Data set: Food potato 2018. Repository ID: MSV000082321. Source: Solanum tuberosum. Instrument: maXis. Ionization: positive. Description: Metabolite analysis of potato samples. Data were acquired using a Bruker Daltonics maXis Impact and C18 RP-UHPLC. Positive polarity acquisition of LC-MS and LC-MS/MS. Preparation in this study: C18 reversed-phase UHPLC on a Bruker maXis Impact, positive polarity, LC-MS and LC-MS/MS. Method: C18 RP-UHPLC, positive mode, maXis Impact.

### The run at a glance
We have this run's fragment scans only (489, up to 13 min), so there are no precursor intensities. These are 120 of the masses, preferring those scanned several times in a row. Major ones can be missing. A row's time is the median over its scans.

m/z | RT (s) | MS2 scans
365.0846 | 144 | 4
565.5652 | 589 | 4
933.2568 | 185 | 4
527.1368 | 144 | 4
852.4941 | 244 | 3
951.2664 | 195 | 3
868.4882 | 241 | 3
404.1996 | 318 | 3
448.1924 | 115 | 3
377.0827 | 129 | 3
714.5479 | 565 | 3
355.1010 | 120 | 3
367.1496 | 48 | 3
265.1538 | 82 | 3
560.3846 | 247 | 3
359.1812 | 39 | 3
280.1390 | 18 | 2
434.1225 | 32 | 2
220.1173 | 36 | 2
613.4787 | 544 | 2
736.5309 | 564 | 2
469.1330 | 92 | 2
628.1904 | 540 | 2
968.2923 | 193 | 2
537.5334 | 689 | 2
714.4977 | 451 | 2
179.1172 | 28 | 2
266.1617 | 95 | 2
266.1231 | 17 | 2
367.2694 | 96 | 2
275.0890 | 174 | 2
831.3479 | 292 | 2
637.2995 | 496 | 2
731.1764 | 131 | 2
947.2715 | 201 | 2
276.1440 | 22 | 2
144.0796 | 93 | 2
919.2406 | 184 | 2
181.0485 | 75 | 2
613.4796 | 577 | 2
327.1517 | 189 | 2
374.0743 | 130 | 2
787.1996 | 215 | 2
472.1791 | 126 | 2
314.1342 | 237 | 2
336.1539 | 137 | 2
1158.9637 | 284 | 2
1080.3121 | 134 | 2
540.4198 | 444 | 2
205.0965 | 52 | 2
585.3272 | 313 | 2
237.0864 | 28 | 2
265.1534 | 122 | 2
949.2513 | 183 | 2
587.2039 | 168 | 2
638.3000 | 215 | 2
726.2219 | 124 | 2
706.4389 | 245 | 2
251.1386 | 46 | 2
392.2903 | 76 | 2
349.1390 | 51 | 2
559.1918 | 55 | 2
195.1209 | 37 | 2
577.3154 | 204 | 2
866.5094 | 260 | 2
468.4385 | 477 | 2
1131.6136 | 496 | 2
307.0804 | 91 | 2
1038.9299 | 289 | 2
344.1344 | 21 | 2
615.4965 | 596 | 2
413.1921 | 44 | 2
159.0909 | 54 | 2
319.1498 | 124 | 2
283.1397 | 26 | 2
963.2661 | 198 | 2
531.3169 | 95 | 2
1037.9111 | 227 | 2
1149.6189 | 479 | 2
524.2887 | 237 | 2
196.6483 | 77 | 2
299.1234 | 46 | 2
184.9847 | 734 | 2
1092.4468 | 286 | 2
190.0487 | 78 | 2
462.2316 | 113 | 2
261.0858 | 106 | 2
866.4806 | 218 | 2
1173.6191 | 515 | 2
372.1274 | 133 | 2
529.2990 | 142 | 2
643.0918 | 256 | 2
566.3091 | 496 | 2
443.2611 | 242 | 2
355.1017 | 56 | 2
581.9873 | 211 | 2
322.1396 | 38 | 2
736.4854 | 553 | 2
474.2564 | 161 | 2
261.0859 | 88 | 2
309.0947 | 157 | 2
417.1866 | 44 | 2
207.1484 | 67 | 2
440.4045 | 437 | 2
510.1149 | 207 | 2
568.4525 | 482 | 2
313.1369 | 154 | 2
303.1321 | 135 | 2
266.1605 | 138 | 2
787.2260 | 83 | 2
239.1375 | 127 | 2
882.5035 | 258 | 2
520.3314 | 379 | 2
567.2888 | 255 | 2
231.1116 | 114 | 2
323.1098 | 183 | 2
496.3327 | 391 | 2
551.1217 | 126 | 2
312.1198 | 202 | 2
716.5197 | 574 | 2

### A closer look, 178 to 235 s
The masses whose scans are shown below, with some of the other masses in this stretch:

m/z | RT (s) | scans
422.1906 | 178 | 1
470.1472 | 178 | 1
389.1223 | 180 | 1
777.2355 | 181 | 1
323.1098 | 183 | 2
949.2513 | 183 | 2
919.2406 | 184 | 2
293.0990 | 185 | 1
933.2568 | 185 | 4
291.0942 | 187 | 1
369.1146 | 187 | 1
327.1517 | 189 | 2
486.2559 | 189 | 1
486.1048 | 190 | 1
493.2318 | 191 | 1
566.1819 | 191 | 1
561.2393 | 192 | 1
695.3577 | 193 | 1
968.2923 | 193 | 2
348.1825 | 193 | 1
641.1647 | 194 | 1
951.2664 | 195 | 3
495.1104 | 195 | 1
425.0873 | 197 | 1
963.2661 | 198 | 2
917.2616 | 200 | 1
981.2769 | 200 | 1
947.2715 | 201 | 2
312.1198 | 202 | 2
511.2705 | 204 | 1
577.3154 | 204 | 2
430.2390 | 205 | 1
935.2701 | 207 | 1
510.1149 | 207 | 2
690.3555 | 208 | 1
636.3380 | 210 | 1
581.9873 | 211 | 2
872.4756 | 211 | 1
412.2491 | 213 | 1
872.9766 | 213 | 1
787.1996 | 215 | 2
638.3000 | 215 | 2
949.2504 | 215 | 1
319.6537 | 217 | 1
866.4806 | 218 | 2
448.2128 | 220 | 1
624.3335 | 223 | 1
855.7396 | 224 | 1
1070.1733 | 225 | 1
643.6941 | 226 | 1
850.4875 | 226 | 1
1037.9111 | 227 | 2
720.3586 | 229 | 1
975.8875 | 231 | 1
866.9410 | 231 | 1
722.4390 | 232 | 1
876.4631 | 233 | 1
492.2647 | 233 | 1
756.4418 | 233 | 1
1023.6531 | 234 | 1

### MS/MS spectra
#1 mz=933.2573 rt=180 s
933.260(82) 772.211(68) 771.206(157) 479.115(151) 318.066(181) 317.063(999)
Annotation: Putatively Petunidin-3-coumaroyl rutinoside-5-glucoside (C43H49O23, [M]+): C1(Oc2cc(O)cc3[o+]c(-c4cc(O)c(O)c(OC)c4)c(OC4OC(COC5OC(C)C(OC(=O)C=Cc6ccc(O)cc6)C(O)C5O)C(O)C(O)C4O)cc23)OC(CO)C(O)C(O)C1O Regioisomers cannot be ruled out by MS2.
Peaks: 317.063: C16H13O7+; 479.115: C22H23O12+; 933.260: C43H49O23+ (precursor)

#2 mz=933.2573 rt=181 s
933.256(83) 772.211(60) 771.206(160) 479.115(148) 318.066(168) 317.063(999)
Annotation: Putatively Petunidin-3-coumaroyl rutinoside-5-glucoside (C43H49O23, [M]+): COc1cc(-c2[o+]c3cc(O)cc(OC4OC(CO)C(O)C(O)C4O)c3cc2OC2OC(COC3OC(C)C(OC(=O)C=Cc4ccc(O)cc4)C(O)C3O)C(O)C(O)C2O)cc(O)c1O Regioisomers cannot be ruled out by MS2.
Peaks: 317.063: C16H13O7+; 933.256: C43H49O23+ (precursor)

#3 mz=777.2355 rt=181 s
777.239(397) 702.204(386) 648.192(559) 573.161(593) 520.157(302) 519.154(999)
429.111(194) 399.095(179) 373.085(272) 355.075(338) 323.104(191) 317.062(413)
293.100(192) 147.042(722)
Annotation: Neutral losses: C2H5NO2 to 702.204, C5H7NO3 to 648.192.

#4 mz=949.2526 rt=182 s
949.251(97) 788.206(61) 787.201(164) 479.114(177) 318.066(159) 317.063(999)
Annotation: Tentatively COc1cc(-c2[o+]c3cc(O)cc(OC4OC(CO)C(O)C(O)C4O)c3cc2OC2OC(COC3OC(C)C(OC(=O)C=Cc4ccc(O)c(O)c4)C(O)C3O)C(O)C(O)C2O)cc(O)c1O or a related isomer (C43H49O24, [M]+).
Chance of each structure for C43H49O24 [M]+: COc1cc(-c2[o+]c3cc(O)cc(OC4OC(CO)C(O)C(O)C4O)c3cc2OC2OC(COC3OC(C)C(OC(=O)C=Cc4ccc(O)c(O)c4)C(O)C3O)C(O)C(O)C2O)cc(O)c1O (38%); COc1cc(-c2[o+]c3cc(O)cc(OC4OC(CO)C(O)C(O)C4O)c3cc2OC2OC(COC3OC(C)C(O)C(O)C3O)C(O)C(OC(=O)C=Cc3ccc(O)c(O)c3)C2O)cc(O)c1O (6%); other (56%)
Peaks: 317.063: C16H13O7+; 787.201: C37H39O19+; 949.251: C43H49O24+ (precursor)

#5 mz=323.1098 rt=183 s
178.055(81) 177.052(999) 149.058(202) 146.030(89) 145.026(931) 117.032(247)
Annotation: Tentatively COc1cc(C=CC(=O)OC2C(C)OC(O)C(O)C2O)ccc1O or a related isomer (C16H20O8, [M+H-H2O]+). A better scan would help confirm this.
Chance of each structure for C16H20O8 [M+H-H2O]+: COc1cc(C=CC(=O)OC2C(C)OC(O)C(O)C2O)ccc1O (36%); COc1cc(C=CC(=O)OC2C(O)C(C)OC(O)C2O)ccc1O (6%); COc1cc(C=CC(=O)OC2C(O)OC(C)C(O)C2O)ccc1O (5%); other (53%)
Peaks: 117.032: C8H5O+; 145.026: C9H5O2+; 149.058: C9H9O2+; 177.052: C10H9O3+

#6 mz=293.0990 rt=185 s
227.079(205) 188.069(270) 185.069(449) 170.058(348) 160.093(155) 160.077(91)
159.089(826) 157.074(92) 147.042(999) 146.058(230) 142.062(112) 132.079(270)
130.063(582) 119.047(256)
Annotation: Ion formula probably C15H17O6+. Possibly formed in the source.

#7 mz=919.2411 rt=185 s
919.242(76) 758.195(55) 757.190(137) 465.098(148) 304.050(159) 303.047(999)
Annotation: Tentatively Delphinidin-3-coumaroyl rutinoside-5-glucoside, CC1OC(OCC2OC(Oc3cc4c(OC5OC(CO)C(O)C(O)C5O)cc(O)cc4[o+]c3-c3cc(O)c(O)c(O)c3)C(O)C(O)C2O)C(O)C(O)C1OC(=O)C=Cc1ccc(O)cc1 or a related isomer (C42H47O23, [M]+). Likely class: Flavonoids.
Peaks: 303.047: C15H11O7+; 757.190: C36H37O18+; 919.242: C42H47O23+ (precursor)

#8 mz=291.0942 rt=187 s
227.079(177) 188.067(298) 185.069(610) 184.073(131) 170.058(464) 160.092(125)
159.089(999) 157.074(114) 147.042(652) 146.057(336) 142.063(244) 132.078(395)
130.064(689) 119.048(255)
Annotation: [M+H]+ of C14H14N2O5; best candidate, uncertain: Malonyltryptophan, O=C(O)CC(=O)NC(Cc1c[nH]c2ccccc12)C(=O)O.
Chance of each structure for C14H14N2O5 [M+H]+: Malonyltryptophan, O=C(O)CC(=O)NC(Cc1c[nH]c2ccccc12)C(=O)O (65%); other (35%)
Peaks: 119.048: C8H7O+; 130.064: C9H8N+; 132.078: C9H10N+; 142.063: C10H8N+; 147.042: C9H7O2+; 157.074: C10H9N2+; 159.089: C10H11N2+; 170.058: C11H8NO+; 185.069: C11H9N2O+; 227.079: C13H11N2O2+

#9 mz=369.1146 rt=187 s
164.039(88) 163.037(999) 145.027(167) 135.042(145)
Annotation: Ion C17H21O9+, likely [M+H]+ of C17H20O9; structure open.
Peaks: 135.042: C8H7O2+; 145.027: C9H5O2+; 163.037: C9H7O3+

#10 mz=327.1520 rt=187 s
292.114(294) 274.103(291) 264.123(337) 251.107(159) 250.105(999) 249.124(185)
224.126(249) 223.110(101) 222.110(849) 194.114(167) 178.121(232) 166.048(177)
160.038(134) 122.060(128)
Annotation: Ion C15H23N2O6+, likely [M+H]+ of C15H22N2O6; structure open.
Peaks: 122.060: C7H8NO+; 160.038: C9H6NO2+; 166.048: C8H8NO3+; 178.121: C11H16NO+; 222.110: C12H16NO3+; 224.126: C12H18NO3+; 249.124: C13H17N2O3+; 250.105: C13H16NO4+; 264.123: C14H18NO4+; 274.103: C15H16NO4+; 292.114: C15H18NO5+

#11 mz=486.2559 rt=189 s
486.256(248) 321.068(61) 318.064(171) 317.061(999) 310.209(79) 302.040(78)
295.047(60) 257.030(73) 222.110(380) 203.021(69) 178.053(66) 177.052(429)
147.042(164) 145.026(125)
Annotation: Ion C26H36N3O6+, likely [M+H]+ of C26H35N3O6; structure open.
Chance of each structure for C26H35N3O6 [M+H]+: COc1cc(C=CC(=O)NCCCCNCCCNC(=O)CCc2ccc(O)c(O)c2)ccc1O (in silico) (17%); other (83%)
Peaks: 222.110: C12H16NO3+; 302.040: C13H8N3O6+; 310.209: C16H28N3O3+; 486.256: C26H36N3O6+ (precursor)

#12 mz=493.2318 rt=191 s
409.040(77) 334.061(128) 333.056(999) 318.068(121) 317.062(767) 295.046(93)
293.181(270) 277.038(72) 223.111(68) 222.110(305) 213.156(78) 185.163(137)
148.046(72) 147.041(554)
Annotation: Ion formula probably C26H34N2NaO6+. This ion alone may not settle the call.
Peaks: 147.041: C7H8NaO2+; 185.163: C10H21N2O+; 213.156: C9H22N2NaO2+; 318.068: C17H13NNaO4+

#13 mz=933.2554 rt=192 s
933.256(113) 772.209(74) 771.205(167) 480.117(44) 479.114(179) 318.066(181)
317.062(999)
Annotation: Likely Petunidin-3-coumaroyl rutinoside-5-glucoside, COc1cc(-c2[o+]c3cc(O)cc(OC4OC(CO)C(O)C(O)C4O)c3cc2OC2OC(COC3OC(C)C(OC(=O)C=Cc4ccc(O)cc4)C(O)C3O)C(O)C(O)C2O)cc(O)c1O or a close isomer (C43H49O23, [M]+).
Peaks: 317.062: C16H13O7+; 771.205: C37H39O18+; 933.256: C43H49O23+ (precursor)

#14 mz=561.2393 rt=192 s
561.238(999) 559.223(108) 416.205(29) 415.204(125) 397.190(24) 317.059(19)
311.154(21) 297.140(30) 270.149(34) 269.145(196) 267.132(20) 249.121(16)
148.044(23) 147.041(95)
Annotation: Ion C32H34FN2O6+; neutral C32H33FN2O6, RDBE 17; structure open.
Peaks: 147.041: C9H7O2+; 317.059: C20H10FO3+; 561.238: C32H34FN2O6+ (precursor)

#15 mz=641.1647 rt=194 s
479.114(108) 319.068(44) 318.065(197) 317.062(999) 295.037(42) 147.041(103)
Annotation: Composition C28H33O17+; not identified further. Likely class: Flavonoids.
Peaks: 317.062: C16H13O7+; 479.114: C22H23O12+

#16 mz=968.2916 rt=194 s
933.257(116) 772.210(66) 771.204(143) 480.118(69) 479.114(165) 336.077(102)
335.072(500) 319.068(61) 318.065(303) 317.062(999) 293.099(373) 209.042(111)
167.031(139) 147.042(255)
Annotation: Ion formula probably C43H54NO24+.
Peaks: 147.042: C9H7O2+; 167.031: C8H7O4+; 209.042: C10H9O5+; 293.099: C15H17O6+; 317.062: C16H13O7+; 335.072: C16H15O8+; 771.204: C37H39O18+; 933.257: C43H49O23+

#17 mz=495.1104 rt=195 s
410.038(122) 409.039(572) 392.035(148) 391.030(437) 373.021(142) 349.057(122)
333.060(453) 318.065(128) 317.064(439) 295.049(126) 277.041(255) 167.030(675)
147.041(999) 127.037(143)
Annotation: Reads as calcium adduct ion (CaC13H30N3O12Cl+).

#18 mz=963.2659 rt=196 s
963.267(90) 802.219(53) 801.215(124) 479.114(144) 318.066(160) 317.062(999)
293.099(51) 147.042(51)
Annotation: Tentatively COc1cc(C=CC(=O)OC2C(C)OC(OCC3OC(Oc4cc5c(OC6OC(CO)C(O)C(O)C6O)cc(O)cc5[o+]c4-c4cc(O)c(O)c(OC)c4)C(O)C(O)C3O)C(O)C2O)ccc1O or a related isomer (C44H51O24, [M]+). Likely class: Flavonoids. A better scan would help confirm this.
Chance of each structure for C44H51O24 [M]+: COc1cc(C=CC(=O)OC2C(C)OC(OCC3OC(Oc4cc5c(OC6OC(CO)C(O)C(O)C6O)cc(O)cc5[o+]c4-c4cc(O)c(O)c(OC)c4)C(O)C(O)C3O)C(O)C2O)ccc1O (30%); COc1ccc(C=CC(=O)OC2C(C)OC(OCC3OC(Oc4cc5c(OC6OC(CO)C(O)C(O)C6O)cc(O)cc5[o+]c4-c4cc(O)c(O)c(OC)c4)C(O)C(O)C3O)C(O)C2O)cc1O (4%); COc1cc(C=CC(=O)OC2C(O)C(C)OC(OC3C(CO)OC(Oc4cc5c(OC6OC(CO)C(O)C(O)C6O)cc(O)cc5[o+]c4-c4cc(O)c(O)c(OC)c4)C(O)C3O)C2O)ccc1O (3%); other (63%)
Peaks: 147.042: C9H7O2+; 293.099: C15H17O6+; 317.062: C16H13O7+; 801.215: C38H41O19+; 963.267: C44H51O24+ (precursor)

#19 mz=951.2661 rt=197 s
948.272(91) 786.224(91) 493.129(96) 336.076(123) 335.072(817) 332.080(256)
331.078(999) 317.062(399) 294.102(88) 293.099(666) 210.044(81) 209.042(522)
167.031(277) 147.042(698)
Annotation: Ion C43H51O24+, likely [M+H]+ of C43H50O24; structure open.
Peaks: 147.042: C9H7O2+; 167.031: C8H7O4+; 209.042: C10H9O5+; 293.099: C15H17O6+; 317.062: C16H13O7+; 331.078: C17H15O7+; 335.072: C16H15O8+

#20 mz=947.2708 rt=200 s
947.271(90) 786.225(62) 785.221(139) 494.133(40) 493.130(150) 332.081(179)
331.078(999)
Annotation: Ion C44H51O23+, likely [M]+ of C44H51O23; structure open. Likely class: Flavonoids. A better scan would help confirm this.
Chance of each structure for C44H51O23 [M]+: Malvidin-3-(p-coumaroyl)-rutinoside-5-glucoside, COc1cc(-c2[o+]c3cc(O)cc(OC4OC(CO)C(O)C(O)C4O)c3cc2OC2OC(COC3OC(C)C(OC(=O)C=Cc4ccc(O)cc4)C(O)C3O)C(O)C(O)C2O)cc(OC)c1O (42%); COc1cc(-c2[o+]c3cc(O)cc(OC4OC(CO)C(O)C(O)C4O)c3cc2OC2OC(COC3OC(C)C(O)C(O)C3O)C(O)C(OC(=O)C=Cc3ccc(O)cc3)C2O)cc(OC)c1O (4%); other (54%)
Peaks: 331.078: C17H15O7+; 785.221: C38H41O18+; 947.271: C44H51O23+ (precursor)

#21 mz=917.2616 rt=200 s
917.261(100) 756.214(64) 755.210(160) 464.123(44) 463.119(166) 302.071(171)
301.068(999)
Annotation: Tentatively COc1cc(-c2[o+]c3cccc(OC4OC(CO)C(O)C(O)C4O)c3cc2OC2OC(COC3OC(C)C(OC(=O)C=Cc4ccc(O)cc4)C(O)C3O)C(O)C(O)C2O)cc(O)c1O or a related isomer (C43H49O22, [M]+).
Peaks: 301.068: C16H13O6+; 755.210: C37H39O17+; 917.261: C43H49O22+ (precursor)

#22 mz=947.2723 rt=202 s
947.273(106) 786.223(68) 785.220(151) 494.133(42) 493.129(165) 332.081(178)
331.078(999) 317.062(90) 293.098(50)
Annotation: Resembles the [M]+ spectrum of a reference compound (COc1cc(-c2[o+]c3cccc(OC4OC(CO)C(O)C(O)C4O)c3cc2OC2OC(COC3OC(C)C(OC(=O)C=Cc4ccc(O)cc4)C(O)C3O)C(O)C(O)C2O)cc(O)c1O, m/z 917.2710); the precursor differs by +CH2O. Ion formula C44H51O23+.
Peaks: 293.098: C15H17O6+; 317.062: C16H13O7+; 331.078: C17H15O7+; 785.220: C38H41O18+; 947.273: C44H51O23+ (precursor)

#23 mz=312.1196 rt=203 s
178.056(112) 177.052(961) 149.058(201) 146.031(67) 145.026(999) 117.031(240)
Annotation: Composition C18H18NO4+; not identified further.
Peaks: 117.031: C8H5O+; 145.026: C9H5O2+; 149.058: C9H9O2+; 177.052: C10H9O3+

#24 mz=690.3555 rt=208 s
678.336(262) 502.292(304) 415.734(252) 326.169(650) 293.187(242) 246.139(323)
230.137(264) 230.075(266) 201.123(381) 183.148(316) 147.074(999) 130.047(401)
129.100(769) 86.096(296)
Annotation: By mass alone: 147.074 C5H11N2O3+, 86.096 C5H12N+.

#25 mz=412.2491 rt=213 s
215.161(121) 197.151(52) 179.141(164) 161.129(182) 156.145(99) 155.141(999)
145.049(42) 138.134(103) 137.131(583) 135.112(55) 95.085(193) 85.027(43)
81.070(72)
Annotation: Ion C18H38NO9+, likely [M+NH4]+ of C18H34O9; structure open.
Chance of each structure for C18H34O9 [M+NH4]+: CC(CCCCCCCC(O)CC(=O)O)OC1OC(CO)C(O)C(O)C1O (in silico) (13%); CC(O)CCCCCCCC(CC(=O)O)OC1OC(CO)C(O)C(O)C1O (in silico) (5%); other (82%)
Peaks: 81.070: C6H9+; 85.027: C4H5O2+; 95.085: C7H11+; 137.131: C10H17+; 145.049: C6H9O4+; 155.141: C10H19O+; 179.141: C12H19O+; 197.151: C12H21O2+; 215.161: C12H23O3+

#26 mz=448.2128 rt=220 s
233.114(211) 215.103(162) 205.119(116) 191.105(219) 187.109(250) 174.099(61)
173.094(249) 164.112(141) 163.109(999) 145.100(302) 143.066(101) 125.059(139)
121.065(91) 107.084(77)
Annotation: Ion C20H34NO10+, likely [M+NH4]+ of C20H30O10; structure open. A better scan would help confirm this.
Chance of each structure for C20H30O10 [M+NH4]+: CC(C=CC(=O)O)=CC=CCC(OC1OC(CO)C(O)C(O)C1O)C(C)CC(=O)O (36%); other (64%)
Peaks: 107.084: C8H11+; 121.065: C8H9O+; 125.059: C7H9O2+; 145.100: C11H13+; 163.109: C11H15O+; 173.094: C12H13O+; 187.109: C13H15O+; 191.105: C12H15O2+; 205.119: C13H17O2+; 215.103: C14H15O2+; 233.114: C14H17O3+

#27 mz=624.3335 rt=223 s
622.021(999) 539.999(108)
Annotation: Ion formula probably C32H50NO11+. This spectrum alone may not be enough to confirm it. Much of the strong signal is not assigned to this ion.

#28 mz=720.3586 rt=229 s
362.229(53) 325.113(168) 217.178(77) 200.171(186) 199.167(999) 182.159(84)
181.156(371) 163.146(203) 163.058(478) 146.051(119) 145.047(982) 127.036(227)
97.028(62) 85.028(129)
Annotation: Ion C30H58NO18+, likely [M+NH4]+ of C30H54O18; structure open.
Peaks: 85.028: C4H5O2+; 97.028: C5H5O2+; 127.036: C6H7O3+; 145.047: C6H9O4+; 163.058: C6H11O5+; 163.146: C12H19+; 181.156: C12H21O+; 199.167: C12H23O2+; 217.178: C12H25O3+; 325.113: C12H21O10+; 362.229: C21H32NO4+

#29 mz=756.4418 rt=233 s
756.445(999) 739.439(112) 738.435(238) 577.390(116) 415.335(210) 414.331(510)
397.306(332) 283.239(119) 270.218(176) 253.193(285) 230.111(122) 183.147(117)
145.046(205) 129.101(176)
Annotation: Neutral losses: H2O to 738.435.

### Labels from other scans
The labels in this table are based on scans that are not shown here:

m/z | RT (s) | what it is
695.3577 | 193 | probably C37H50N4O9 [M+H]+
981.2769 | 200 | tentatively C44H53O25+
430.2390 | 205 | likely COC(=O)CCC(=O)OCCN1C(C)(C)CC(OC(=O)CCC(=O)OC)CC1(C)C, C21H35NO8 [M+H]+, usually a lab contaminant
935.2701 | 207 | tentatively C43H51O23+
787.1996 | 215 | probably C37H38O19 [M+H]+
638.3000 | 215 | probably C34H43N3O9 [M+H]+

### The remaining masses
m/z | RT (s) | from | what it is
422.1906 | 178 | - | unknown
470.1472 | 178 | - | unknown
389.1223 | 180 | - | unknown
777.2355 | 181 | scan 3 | unknown
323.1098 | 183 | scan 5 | tentatively COc1cc(C=CC(=O)OC2C(C)OC(O)C(O)C2O)ccc1O or an isomer, C16H20O8 [M+H-H2O]+
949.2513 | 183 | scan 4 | tentatively COc1cc(-c2[o+]c3cc(O)cc(OC4OC(CO)C(O)C(O)C4O)c3cc2OC2OC(COC3OC(C)C(OC(=O)C=Cc4ccc(O)c(O)c4)C(O)C3O)C(O)C(O)C2O)cc(O)c1O or an isomer, C43H49O24 [M]+
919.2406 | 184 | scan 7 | tentatively Delphinidin-3-coumaroyl rutinoside-5-glucoside or an isomer, C42H47O23 [M]+
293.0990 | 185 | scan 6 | tentatively C15H17O6+
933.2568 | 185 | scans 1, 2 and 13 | putatively Petunidin-3-coumaroyl rutinoside-5-glucoside or an isomer, C43H49O23 [M]+
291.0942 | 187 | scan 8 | tentatively Malonyltryptophan, C14H14N2O5 [M+H]+
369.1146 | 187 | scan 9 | probably C17H20O9 [M+H]+
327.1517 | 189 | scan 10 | probably C15H22N2O6 [M+H]+
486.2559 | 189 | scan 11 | probably C26H35N3O6 [M+H]+
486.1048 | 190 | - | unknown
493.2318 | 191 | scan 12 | tentatively C26H34N2NaO6+
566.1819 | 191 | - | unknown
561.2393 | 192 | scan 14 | C32H34FN2O6+
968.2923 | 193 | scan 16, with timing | probably [M+NH4]+ of the molecule that gives 951.2664 (C43H50O24)
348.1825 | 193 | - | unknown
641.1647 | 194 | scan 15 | C28H33O17+
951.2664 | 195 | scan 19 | probably C43H50O24 [M+H]+
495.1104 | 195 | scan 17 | probably a calcium adduct ion
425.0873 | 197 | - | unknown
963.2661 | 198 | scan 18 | tentatively COc1cc(C=CC(=O)OC2C(C)OC(OCC3OC(Oc4cc5c(OC6OC(CO)C(O)C(O)C6O)cc(O)cc5[o+]c4-c4cc(O)c(O)c(OC)c4)C(O)C(O)C3O)C(O)C2O)ccc1O or an isomer, C44H51O24 [M]+
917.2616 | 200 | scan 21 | tentatively COc1cc(-c2[o+]c3cccc(OC4OC(CO)C(O)C(O)C4O)c3cc2OC2OC(COC3OC(C)C(OC(=O)C=Cc4ccc(O)cc4)C(O)C3O)C(O)C(O)C2O)cc(O)c1O or an isomer, C43H49O22 [M]+
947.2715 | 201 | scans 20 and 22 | probably C44H51O23 [M]+
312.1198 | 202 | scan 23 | C18H18NO4+
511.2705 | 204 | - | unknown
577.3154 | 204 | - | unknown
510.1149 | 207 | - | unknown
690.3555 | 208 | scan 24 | unknown
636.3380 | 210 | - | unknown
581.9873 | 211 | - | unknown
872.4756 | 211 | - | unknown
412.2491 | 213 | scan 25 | probably C18H34O9 [M+NH4]+
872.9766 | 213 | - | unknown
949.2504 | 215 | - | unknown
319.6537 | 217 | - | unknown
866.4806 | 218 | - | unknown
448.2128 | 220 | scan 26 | probably C20H30O10 [M+NH4]+
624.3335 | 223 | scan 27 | tentatively C32H50NO11+ (the spectrum may be mixed)
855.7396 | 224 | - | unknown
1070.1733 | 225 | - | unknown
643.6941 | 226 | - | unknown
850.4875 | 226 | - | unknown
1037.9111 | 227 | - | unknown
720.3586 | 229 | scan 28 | probably C30H54O18 [M+NH4]+
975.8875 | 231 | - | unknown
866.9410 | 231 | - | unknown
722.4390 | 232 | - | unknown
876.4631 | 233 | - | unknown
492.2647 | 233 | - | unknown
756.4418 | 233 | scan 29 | unknown
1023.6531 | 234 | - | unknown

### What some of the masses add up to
- At 195 s, 2 masses probably come from one molecule, C43H50O24: 951.2664 [M+H]+ and 968.2923 [M+NH4]+.